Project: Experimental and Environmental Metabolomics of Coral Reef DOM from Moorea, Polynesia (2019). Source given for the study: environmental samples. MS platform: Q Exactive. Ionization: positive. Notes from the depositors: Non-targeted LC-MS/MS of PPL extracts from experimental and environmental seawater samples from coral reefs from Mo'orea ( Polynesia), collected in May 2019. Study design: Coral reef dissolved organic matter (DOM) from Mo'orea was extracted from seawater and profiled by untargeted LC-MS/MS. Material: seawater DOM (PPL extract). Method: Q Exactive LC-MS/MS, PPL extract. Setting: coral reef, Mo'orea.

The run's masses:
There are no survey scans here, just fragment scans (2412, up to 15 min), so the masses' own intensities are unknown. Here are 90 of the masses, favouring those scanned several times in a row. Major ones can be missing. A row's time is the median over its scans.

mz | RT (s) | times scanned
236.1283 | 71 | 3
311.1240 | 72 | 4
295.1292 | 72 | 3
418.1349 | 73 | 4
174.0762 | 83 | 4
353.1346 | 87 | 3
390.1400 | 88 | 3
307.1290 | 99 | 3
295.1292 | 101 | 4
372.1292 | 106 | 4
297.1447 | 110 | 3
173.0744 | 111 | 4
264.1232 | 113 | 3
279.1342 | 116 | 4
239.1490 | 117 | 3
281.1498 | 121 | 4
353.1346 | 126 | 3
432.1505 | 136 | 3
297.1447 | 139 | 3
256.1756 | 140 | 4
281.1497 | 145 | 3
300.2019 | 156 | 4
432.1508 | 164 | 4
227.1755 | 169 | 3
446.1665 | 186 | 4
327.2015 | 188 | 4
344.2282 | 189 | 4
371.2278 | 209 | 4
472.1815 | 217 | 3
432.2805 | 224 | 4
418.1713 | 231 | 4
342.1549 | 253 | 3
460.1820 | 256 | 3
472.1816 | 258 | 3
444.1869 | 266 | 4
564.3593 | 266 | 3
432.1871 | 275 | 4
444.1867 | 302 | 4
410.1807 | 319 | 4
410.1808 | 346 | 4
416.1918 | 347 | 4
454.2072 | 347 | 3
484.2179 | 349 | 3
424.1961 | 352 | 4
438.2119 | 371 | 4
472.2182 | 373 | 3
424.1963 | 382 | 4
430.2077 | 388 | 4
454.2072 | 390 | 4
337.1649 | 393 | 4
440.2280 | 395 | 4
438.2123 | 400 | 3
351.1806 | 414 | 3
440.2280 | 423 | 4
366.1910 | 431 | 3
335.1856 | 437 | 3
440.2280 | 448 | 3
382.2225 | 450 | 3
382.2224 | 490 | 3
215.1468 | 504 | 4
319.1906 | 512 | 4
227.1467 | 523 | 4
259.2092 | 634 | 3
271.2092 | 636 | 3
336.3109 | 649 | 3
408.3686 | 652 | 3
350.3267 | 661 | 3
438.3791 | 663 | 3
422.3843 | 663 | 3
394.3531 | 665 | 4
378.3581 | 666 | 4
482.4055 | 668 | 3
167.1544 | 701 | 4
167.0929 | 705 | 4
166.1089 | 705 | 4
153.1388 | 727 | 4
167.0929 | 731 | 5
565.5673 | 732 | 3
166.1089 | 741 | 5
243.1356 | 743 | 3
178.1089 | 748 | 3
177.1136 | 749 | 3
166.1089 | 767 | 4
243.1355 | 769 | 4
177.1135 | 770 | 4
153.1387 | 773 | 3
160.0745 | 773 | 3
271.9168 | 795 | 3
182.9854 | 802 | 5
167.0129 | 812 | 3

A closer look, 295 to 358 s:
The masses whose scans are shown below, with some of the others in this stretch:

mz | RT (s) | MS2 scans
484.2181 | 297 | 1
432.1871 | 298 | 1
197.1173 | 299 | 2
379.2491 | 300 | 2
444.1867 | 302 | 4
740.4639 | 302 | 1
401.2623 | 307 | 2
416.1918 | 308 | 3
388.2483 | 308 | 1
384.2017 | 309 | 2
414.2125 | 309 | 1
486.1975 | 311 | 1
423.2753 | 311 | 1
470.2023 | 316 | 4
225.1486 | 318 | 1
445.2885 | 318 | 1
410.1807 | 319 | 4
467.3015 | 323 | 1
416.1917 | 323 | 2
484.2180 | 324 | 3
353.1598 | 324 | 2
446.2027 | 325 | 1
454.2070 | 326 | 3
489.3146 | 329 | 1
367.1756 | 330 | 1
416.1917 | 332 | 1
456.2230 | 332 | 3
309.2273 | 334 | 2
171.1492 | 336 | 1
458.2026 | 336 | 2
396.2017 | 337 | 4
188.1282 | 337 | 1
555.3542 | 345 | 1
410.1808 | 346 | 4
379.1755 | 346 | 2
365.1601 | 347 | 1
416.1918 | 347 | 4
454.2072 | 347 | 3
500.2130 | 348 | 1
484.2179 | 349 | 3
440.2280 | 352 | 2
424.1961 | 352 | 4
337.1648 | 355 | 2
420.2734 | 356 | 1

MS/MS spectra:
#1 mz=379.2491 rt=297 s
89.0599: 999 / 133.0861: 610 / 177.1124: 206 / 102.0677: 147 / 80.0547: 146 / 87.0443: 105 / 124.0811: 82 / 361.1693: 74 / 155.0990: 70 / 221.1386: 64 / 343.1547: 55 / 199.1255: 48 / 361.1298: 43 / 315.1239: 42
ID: Tentative composition C22H35O5+.
Peaks:
87.0443 = C4H7O2+

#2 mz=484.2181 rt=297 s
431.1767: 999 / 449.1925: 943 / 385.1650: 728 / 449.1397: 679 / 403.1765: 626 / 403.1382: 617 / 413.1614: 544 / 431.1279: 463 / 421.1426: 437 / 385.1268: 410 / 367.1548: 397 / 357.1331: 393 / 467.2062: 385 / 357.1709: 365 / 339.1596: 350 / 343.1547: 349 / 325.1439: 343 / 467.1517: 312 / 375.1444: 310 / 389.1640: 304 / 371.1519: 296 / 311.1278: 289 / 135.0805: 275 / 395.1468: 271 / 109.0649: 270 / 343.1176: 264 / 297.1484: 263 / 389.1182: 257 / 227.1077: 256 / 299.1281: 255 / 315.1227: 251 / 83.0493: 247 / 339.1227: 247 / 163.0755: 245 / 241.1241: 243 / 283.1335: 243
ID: Ion C23H34NO10+, likely [M+NH4]+ of C23H30O10; structure open.

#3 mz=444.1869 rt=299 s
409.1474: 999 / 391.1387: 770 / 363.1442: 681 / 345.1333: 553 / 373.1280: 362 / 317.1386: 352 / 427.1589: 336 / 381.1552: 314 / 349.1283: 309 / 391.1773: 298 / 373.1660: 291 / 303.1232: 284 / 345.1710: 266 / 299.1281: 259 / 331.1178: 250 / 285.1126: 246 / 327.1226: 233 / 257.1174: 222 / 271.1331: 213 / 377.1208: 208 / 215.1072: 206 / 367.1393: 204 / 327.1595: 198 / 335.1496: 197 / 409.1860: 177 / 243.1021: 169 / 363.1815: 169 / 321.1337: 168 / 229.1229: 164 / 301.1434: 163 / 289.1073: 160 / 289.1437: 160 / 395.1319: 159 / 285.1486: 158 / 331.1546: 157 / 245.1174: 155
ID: Ion C20H30NO10+, likely [M+NH4]+ of C20H26O10; structure open.
Peaks:
427.1589 = C20H27O10+ (loss of NH3)
391.1387 = C20H23O8+ (loss of 2 H2O + NH3)
381.1552 = C19H25O8+ (loss of CH5NO2)
373.1280 = C20H21O7+
367.1393 = C18H23O8+ (loss of C2H7NO2)
363.1442 = C19H23O7+
349.1283 = C18H21O7+
345.1333 = C19H21O6+
335.1496 = C18H23O6+
331.1546 = C19H23O5+
331.1178 = C18H19O6+
327.1226 = C19H19O5+
321.1337 = C17H21O6+
317.1386 = C18H21O5+
303.1232 = C17H19O5+
301.1434 = C18H21O4+
299.1281 = C18H19O4+
289.1437 = C17H21O4+
285.1486 = C18H21O3+
285.1126 = C17H17O4+
271.1331 = C17H19O3+
245.1174 = C15H17O3+
243.1021 = C15H15O3+
229.1229 = C15H17O2+
215.1072 = C14H15O2+

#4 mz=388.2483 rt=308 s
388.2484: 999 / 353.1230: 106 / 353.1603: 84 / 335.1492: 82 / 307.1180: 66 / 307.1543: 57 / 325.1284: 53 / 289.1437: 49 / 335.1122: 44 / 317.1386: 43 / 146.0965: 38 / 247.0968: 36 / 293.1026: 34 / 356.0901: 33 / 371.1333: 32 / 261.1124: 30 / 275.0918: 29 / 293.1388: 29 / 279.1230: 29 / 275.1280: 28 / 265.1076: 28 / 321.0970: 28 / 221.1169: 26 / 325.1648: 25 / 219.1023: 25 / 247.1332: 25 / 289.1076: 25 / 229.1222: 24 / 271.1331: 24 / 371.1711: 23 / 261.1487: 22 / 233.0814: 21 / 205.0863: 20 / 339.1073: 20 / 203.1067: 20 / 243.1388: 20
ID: By mass alone: 146.0965 C10H12N+.

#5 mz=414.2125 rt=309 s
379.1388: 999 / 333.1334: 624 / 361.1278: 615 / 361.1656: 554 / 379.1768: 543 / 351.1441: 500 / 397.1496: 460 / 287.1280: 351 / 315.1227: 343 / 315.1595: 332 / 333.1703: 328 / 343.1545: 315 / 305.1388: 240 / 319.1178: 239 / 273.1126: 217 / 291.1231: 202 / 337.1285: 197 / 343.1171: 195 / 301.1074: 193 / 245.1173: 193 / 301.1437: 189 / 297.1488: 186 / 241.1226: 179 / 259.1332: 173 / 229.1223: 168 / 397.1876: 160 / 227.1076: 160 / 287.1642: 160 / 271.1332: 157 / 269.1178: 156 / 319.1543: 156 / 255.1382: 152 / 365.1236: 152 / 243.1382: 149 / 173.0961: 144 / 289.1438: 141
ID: Ion C20H32NO8+, likely [M+NH4]+ of C20H28O8; structure open.
Peaks:
361.1656 = C20H25O6+ (loss of 2 H2O + NH3)
351.1441 = C18H23O7+
343.1545 = C20H23O5+
337.1285 = C17H21O7+
333.1703 = C19H25O5+
333.1334 = C18H21O6+
319.1543 = C18H23O5+
319.1178 = C17H19O6+
315.1595 = C19H23O4+
315.1227 = C18H19O5+
305.1388 = C17H21O5+
301.1437 = C18H21O4+
301.1074 = C17H17O5+
297.1488 = C19H21O3+
289.1438 = C17H21O4+
287.1642 = C18H23O3+
287.1280 = C17H19O4+
271.1332 = C17H19O3+
269.1178 = C17H17O3+
255.1382 = C17H19O2+
227.1076 = C15H15O2+
173.0961 = C12H13O+

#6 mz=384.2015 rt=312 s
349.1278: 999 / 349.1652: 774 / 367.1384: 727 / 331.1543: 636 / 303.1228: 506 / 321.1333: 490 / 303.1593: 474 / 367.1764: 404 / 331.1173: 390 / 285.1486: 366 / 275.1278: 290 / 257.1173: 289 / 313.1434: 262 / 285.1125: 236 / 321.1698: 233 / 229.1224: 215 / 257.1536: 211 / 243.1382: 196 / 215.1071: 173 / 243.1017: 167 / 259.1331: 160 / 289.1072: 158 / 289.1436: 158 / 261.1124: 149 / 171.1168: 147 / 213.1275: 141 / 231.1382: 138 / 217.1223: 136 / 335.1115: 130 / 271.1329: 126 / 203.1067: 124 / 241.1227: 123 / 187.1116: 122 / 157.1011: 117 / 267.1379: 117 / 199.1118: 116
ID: Ion C19H30NO7+, likely [M+NH4]+ of C19H26O7; structure open.
Peaks:
367.1764 = C19H27O7+ (loss of NH3)
349.1652 = C19H25O6+ (loss of H2O + NH3)
331.1543 = C19H23O5+ (loss of 2 H2O + NH3)
321.1698 = C18H25O5+ (loss of CH5NO2)
321.1333 = C17H21O6+
313.1434 = C19H21O4+
303.1593 = C18H23O4+
303.1228 = C17H19O5+
289.1436 = C17H21O4+
289.1072 = C16H17O5+
285.1486 = C18H21O3+
285.1125 = C17H17O4+
275.1278 = C16H19O4+
271.1329 = C17H19O3+
267.1379 = C18H19O2+
259.1331 = C16H19O3+
257.1536 = C17H21O2+
257.1173 = C16H17O3+
243.1382 = C16H19O2+
241.1227 = C16H17O2+
231.1382 = C15H19O2+
217.1223 = C14H17O2+
203.1067 = C13H15O2+
199.1118 = C14H15O+
187.1116 = C13H15O+
171.1168 = C13H15+
157.1011 = C12H13+

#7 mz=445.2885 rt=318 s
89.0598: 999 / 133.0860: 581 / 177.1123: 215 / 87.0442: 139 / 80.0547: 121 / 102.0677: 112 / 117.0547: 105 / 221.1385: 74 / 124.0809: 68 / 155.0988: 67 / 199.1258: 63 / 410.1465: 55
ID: By mass alone: 133.0860 C6H13O3+, 117.0547 C5H9O3+, 89.0598 C4H9O2+, 87.0442 C4H7O2+. Often a marker: 133.0860 (polyethylene glycol unit), 89.0598 (polyethylene glycol unit); isomers are possible.

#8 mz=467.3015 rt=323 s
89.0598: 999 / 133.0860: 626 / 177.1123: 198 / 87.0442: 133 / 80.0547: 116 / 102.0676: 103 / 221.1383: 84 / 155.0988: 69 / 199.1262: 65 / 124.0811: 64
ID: By mass alone: 133.0860 C6H13O3+, 89.0598 C4H9O2+, 87.0442 C4H7O2+. Often a marker: 133.0860 (polyethylene glycol unit), 89.0598 (polyethylene glycol unit); isomers are possible. Ranked ion formulas (unconfirmed): C26H43O7+ 0.18.

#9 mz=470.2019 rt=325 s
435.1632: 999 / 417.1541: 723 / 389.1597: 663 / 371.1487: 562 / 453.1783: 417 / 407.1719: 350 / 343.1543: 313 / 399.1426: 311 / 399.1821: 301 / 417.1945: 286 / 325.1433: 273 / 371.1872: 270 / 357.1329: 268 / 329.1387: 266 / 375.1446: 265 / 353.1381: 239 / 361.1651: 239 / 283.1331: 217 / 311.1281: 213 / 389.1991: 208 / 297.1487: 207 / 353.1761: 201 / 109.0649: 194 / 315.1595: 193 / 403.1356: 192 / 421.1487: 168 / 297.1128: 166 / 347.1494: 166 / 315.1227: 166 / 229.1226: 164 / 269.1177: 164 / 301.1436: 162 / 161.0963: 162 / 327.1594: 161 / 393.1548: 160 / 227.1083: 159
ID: Ion C22H32NO10+, likely [M+NH4]+ of C22H28O10; structure open.
Peaks:
421.1487 = C21H25O9+
417.1541 = C22H25O8+ (loss of 2 H2O + NH3)
393.1548 = C20H25O8+ (loss of C2H7NO2)
389.1597 = C21H25O7+
375.1446 = C20H23O7+
371.1487 = C21H23O6+
361.1651 = C20H25O6+
357.1329 = C20H21O6+
353.1381 = C21H21O5+
347.1494 = C19H23O6+
343.1543 = C20H23O5+
329.1387 = C19H21O5+
327.1594 = C20H23O4+
325.1433 = C20H21O4+
315.1595 = C19H23O4+
311.1281 = C19H19O4+
301.1436 = C18H21O4+
297.1487 = C19H21O3+
229.1226 = C15H17O2+
161.0963 = C11H13O+
109.0649 = C7H9O+

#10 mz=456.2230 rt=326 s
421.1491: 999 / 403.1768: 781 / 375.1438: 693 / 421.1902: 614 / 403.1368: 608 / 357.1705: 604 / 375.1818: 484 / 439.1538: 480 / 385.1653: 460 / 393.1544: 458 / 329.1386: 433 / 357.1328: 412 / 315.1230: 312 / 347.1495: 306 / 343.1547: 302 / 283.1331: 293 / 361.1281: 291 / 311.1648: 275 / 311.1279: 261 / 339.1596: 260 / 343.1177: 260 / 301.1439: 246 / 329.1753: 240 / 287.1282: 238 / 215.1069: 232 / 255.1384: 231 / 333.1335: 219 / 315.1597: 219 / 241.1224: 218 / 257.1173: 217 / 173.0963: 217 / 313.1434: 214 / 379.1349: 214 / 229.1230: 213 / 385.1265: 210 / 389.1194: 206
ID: Ion C22H34NO9+, likely [M+NH4]+ of C22H30O9; structure open.
Peaks:
393.1544 = C20H25O8+
385.1653 = C22H25O6+
375.1818 = C21H27O6+
375.1438 = C20H23O7+
361.1281 = C19H21O7+
357.1705 = C21H25O5+
357.1328 = C20H21O6+
347.1495 = C19H23O6+
343.1547 = C20H23O5+
343.1177 = C19H19O6+
339.1596 = C21H23O4+
329.1753 = C20H25O4+
329.1386 = C19H21O5+
315.1597 = C19H23O4+
313.1434 = C19H21O4+
311.1648 = C20H23O3+
311.1279 = C19H19O4+
241.1224 = C16H17O2+
229.1230 = C15H17O2+
215.1069 = C14H15O2+
173.0963 = C12H13O+

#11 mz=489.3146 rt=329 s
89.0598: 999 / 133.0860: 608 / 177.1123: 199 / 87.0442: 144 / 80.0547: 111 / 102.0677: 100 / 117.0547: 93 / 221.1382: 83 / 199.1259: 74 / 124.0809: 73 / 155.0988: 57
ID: By mass alone: 133.0860 C6H13O3+, 117.0547 C5H9O3+, 89.0598 C4H9O2+, 87.0442 C4H7O2+. Often a marker: 133.0860 (polyethylene glycol unit), 89.0598 (polyethylene glycol unit); isomers are possible.

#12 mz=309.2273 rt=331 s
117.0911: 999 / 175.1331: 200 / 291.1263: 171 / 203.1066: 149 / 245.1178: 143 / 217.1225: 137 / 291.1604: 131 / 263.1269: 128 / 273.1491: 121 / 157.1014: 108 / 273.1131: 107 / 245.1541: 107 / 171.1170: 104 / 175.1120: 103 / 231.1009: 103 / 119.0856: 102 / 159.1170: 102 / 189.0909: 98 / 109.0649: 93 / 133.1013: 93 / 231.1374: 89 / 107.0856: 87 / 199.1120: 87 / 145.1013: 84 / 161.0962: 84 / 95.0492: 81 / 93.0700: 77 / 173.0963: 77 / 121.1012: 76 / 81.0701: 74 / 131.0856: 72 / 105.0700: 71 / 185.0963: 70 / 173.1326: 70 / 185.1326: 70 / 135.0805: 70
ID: [M+H]+ of C15H32O6; a weak lead is PPG (5), CC(O)COC(C)COC(C)COC(C)COC(C)CO or something close to it.
Peaks:
175.1331 = C9H19O3+
161.0962 = C11H13O+
159.1170 = C12H15+
157.1014 = C12H13+
145.1013 = C11H13+
135.0805 = C9H11O+
133.1013 = C10H13+
131.0856 = C10H11+
121.1012 = C9H13+
119.0856 = C9H11+
117.0911 = C6H13O2+
109.0649 = C7H9O+
107.0856 = C8H11+
105.0700 = C8H9+
95.0492 = C6H7O+
93.0700 = C7H9+
81.0701 = C6H9+

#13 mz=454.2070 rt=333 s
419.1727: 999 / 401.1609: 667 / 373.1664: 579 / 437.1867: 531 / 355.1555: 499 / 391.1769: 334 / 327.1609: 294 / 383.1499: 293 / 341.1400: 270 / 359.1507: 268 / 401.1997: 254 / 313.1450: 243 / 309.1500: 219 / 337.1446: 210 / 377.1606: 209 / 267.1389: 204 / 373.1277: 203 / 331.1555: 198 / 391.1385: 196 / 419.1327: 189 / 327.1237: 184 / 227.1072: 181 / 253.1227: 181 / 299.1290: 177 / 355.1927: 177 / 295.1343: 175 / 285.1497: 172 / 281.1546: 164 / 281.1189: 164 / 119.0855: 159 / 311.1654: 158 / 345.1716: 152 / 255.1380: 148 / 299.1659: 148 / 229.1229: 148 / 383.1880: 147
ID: Ion C22H32NO9+, likely [M+NH4]+ of C22H28O9; structure open.

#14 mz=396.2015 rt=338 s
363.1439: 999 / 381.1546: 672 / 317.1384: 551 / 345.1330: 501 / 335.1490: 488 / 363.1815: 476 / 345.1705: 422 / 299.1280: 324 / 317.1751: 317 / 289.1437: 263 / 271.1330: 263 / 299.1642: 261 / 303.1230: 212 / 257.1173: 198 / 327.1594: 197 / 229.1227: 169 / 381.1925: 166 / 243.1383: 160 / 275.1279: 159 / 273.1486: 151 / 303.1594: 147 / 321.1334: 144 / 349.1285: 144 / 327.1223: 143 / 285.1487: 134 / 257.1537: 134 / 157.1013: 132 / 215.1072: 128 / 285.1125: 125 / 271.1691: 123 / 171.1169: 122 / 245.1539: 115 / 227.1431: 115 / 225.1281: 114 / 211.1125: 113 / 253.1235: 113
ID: Ion C20H30NO7+, likely [M+NH4]+ of C20H26O7; structure open.
Peaks:
335.1490 = C18H23O6+ (loss of C2H7NO)
321.1334 = C17H21O6+ (loss of C3H9NO)
317.1751 = C19H25O4+ (loss of CH5NO3)
317.1384 = C18H21O5+
303.1594 = C18H23O4+ (loss of C2H7NO3)
303.1230 = C17H19O5+
299.1642 = C19H23O3+
299.1280 = C18H19O4+
289.1437 = C17H21O4+
285.1487 = C18H21O3+
285.1125 = C17H17O4+
275.1279 = C16H19O4+
273.1486 = C17H21O3+
271.1691 = C18H23O2+
271.1330 = C17H19O3+
257.1537 = C17H21O2+
253.1235 = C17H17O2+
245.1539 = C16H21O2+
243.1383 = C16H19O2+
229.1227 = C15H17O2+
227.1431 = C16H19O+
215.1072 = C14H15O2+
211.1125 = C15H15O+
171.1169 = C13H15+
157.1013 = C12H13+

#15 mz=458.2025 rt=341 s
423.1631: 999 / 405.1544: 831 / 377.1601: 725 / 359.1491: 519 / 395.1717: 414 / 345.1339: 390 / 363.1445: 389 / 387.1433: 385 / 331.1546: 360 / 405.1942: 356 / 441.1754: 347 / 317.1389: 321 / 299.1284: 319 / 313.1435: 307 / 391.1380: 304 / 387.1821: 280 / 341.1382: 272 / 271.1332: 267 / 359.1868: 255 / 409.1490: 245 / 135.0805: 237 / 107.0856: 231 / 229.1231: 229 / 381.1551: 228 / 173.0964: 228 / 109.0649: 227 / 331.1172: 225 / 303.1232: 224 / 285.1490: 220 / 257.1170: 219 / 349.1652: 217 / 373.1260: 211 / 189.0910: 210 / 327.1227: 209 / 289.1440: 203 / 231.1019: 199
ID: Ion C21H32NO10+, likely [M+NH4]+ of C21H28O10; structure open.
Peaks:
441.1754 = C21H29O10+ (loss of NH3)
409.1490 = C20H25O9+
405.1544 = C21H25O8+ (loss of 2 H2O + NH3)
391.1380 = C20H23O8+
387.1433 = C21H23O7+
381.1551 = C19H25O8+ (loss of C2H7NO2)
377.1601 = C20H25O7+
363.1445 = C19H23O7+
359.1491 = C20H23O6+
349.1652 = C19H25O6+
345.1339 = C19H21O6+
341.1382 = C20H21O5+
331.1546 = C19H23O5+
331.1172 = C18H19O6+
327.1227 = C19H19O5+
317.1389 = C18H21O5+
313.1435 = C19H21O4+
299.1284 = C18H19O4+
289.1440 = C17H21O4+
285.1490 = C18H21O3+
231.1019 = C14H15O3+
229.1231 = C15H17O2+
189.0910 = C12H13O2+
173.0964 = C12H13O+
135.0805 = C9H11O+
109.0649 = C7H9O+
107.0856 = C8H11+

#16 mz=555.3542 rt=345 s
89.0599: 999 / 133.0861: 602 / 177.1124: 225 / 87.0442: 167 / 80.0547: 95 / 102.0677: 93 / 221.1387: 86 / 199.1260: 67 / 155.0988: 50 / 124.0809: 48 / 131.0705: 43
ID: Tentative composition C30H51O9+.
Peaks:
221.1387 = C10H21O5+
177.1124 = C8H17O4+
133.0861 = C6H13O3+
131.0705 = C6H11O3+
89.0599 = C4H9O2+
87.0442 = C4H7O2+

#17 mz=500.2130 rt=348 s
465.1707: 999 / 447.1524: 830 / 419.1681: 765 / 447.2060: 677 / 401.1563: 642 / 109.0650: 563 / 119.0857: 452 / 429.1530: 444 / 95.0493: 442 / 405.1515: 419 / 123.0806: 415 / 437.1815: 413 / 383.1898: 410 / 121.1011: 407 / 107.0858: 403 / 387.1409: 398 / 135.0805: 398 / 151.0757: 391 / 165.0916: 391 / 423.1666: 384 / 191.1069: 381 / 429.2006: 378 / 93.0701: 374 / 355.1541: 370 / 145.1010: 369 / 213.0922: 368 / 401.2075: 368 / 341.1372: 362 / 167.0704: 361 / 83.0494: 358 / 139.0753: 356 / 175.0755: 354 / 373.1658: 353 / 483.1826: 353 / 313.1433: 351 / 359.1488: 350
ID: Tentative composition C23H34NO11+.
Peaks:
437.1815 = C22H29O9+ (loss of CH5NO2)
429.2006 = C20H31NO9+•
423.1666 = C21H27O9+ (loss of C2H7NO2)
373.1658 = C21H25O6+
359.1488 = C20H23O6+
355.1541 = C21H23O5+
213.0922 = C14H13O2+
191.1069 = C12H15O2+
175.0755 = C11H11O2+
167.0704 = C9H11O3+
165.0916 = C10H13O2+
151.0757 = C9H11O2+
145.1010 = C11H13+
139.0753 = C8H11O2+
135.0805 = C9H11O+
123.0806 = C8H11O+
121.1011 = C9H13+
119.0857 = C9H11+
109.0650 = C7H9O+
107.0858 = C8H11+
95.0493 = C6H7O+
93.0701 = C7H9+
83.0494 = C5H7O+

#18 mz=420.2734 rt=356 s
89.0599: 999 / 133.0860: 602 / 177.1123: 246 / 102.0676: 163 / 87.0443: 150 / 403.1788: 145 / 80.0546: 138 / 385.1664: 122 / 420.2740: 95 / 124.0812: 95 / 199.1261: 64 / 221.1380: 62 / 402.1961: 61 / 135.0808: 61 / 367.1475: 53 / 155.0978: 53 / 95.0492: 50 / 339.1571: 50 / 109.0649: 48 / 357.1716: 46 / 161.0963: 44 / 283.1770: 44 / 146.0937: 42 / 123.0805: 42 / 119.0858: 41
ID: By mass alone: 135.0808 C9H11O+, 133.0860 C6H13O3+, 95.0492 C6H7O+, 89.0599 C4H9O2+, 87.0443 C4H7O2+. Often a marker: 133.0860 (polyethylene glycol unit), 89.0599 (polyethylene glycol unit); isomers are possible. Ranked ion formulas (unconfirmed): C24H38NO5+ 0.10.

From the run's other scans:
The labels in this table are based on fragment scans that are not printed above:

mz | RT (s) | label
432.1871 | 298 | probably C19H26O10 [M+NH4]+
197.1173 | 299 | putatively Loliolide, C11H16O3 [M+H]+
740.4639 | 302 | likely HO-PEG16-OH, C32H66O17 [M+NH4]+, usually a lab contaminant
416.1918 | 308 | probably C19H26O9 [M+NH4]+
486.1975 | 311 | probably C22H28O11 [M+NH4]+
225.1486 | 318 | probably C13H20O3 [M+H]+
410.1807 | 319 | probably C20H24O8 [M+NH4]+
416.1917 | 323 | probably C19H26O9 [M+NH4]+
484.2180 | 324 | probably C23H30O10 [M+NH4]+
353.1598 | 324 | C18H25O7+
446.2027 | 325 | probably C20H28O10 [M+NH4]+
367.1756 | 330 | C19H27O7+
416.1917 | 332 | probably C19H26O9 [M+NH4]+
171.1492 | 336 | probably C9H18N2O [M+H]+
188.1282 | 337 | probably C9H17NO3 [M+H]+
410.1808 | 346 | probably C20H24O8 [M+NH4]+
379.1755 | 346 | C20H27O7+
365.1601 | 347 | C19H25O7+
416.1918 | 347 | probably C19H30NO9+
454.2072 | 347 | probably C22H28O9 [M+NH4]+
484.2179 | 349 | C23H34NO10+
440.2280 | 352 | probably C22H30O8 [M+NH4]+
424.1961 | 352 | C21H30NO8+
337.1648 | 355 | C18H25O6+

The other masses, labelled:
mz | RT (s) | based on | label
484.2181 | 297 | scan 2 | probably C23H30O10 [M+NH4]+
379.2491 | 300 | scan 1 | tentatively C22H35O5+, in a PEG-type series, so probably a contaminant
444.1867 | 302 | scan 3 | probably C20H26O10 [M+NH4]+
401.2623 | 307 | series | likely an ethoxylated polymer, one of a series with steps of C2H4O
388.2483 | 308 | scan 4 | unknown
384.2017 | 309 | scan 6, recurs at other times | probably C19H26O7 [M+NH4]+ (perhaps background, or a peak's tail)
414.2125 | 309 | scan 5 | probably C20H28O8 [M+NH4]+
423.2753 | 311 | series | likely an ethoxylated polymer, one of a series with steps of C2H4O
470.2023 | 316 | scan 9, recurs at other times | probably C22H28O10 [M+NH4]+ (perhaps background, or a peak's tail)
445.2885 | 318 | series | likely an ethoxylated polymer, one of a series with steps of C2H4O
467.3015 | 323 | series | likely an ethoxylated polymer, one of a series with steps of C2H4O
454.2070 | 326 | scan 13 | probably C22H28O9 [M+NH4]+
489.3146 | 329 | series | likely an ethoxylated polymer, one of a series with steps of C2H4O
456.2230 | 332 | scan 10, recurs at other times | probably C22H30O9 [M+NH4]+ (perhaps background, or a peak's tail)
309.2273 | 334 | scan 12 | tentatively PPG (5) or an isomer, C15H32O6 [M+H]+, usually a lab contaminant
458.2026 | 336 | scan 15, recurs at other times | probably C21H28O10 [M+NH4]+ (perhaps background, or a peak's tail)
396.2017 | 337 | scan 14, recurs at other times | probably C20H26O7 [M+NH4]+ (perhaps background, or a peak's tail)
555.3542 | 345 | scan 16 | tentatively C30H51O9+
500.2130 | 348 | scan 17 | tentatively C23H34NO11+
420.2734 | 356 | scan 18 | unknown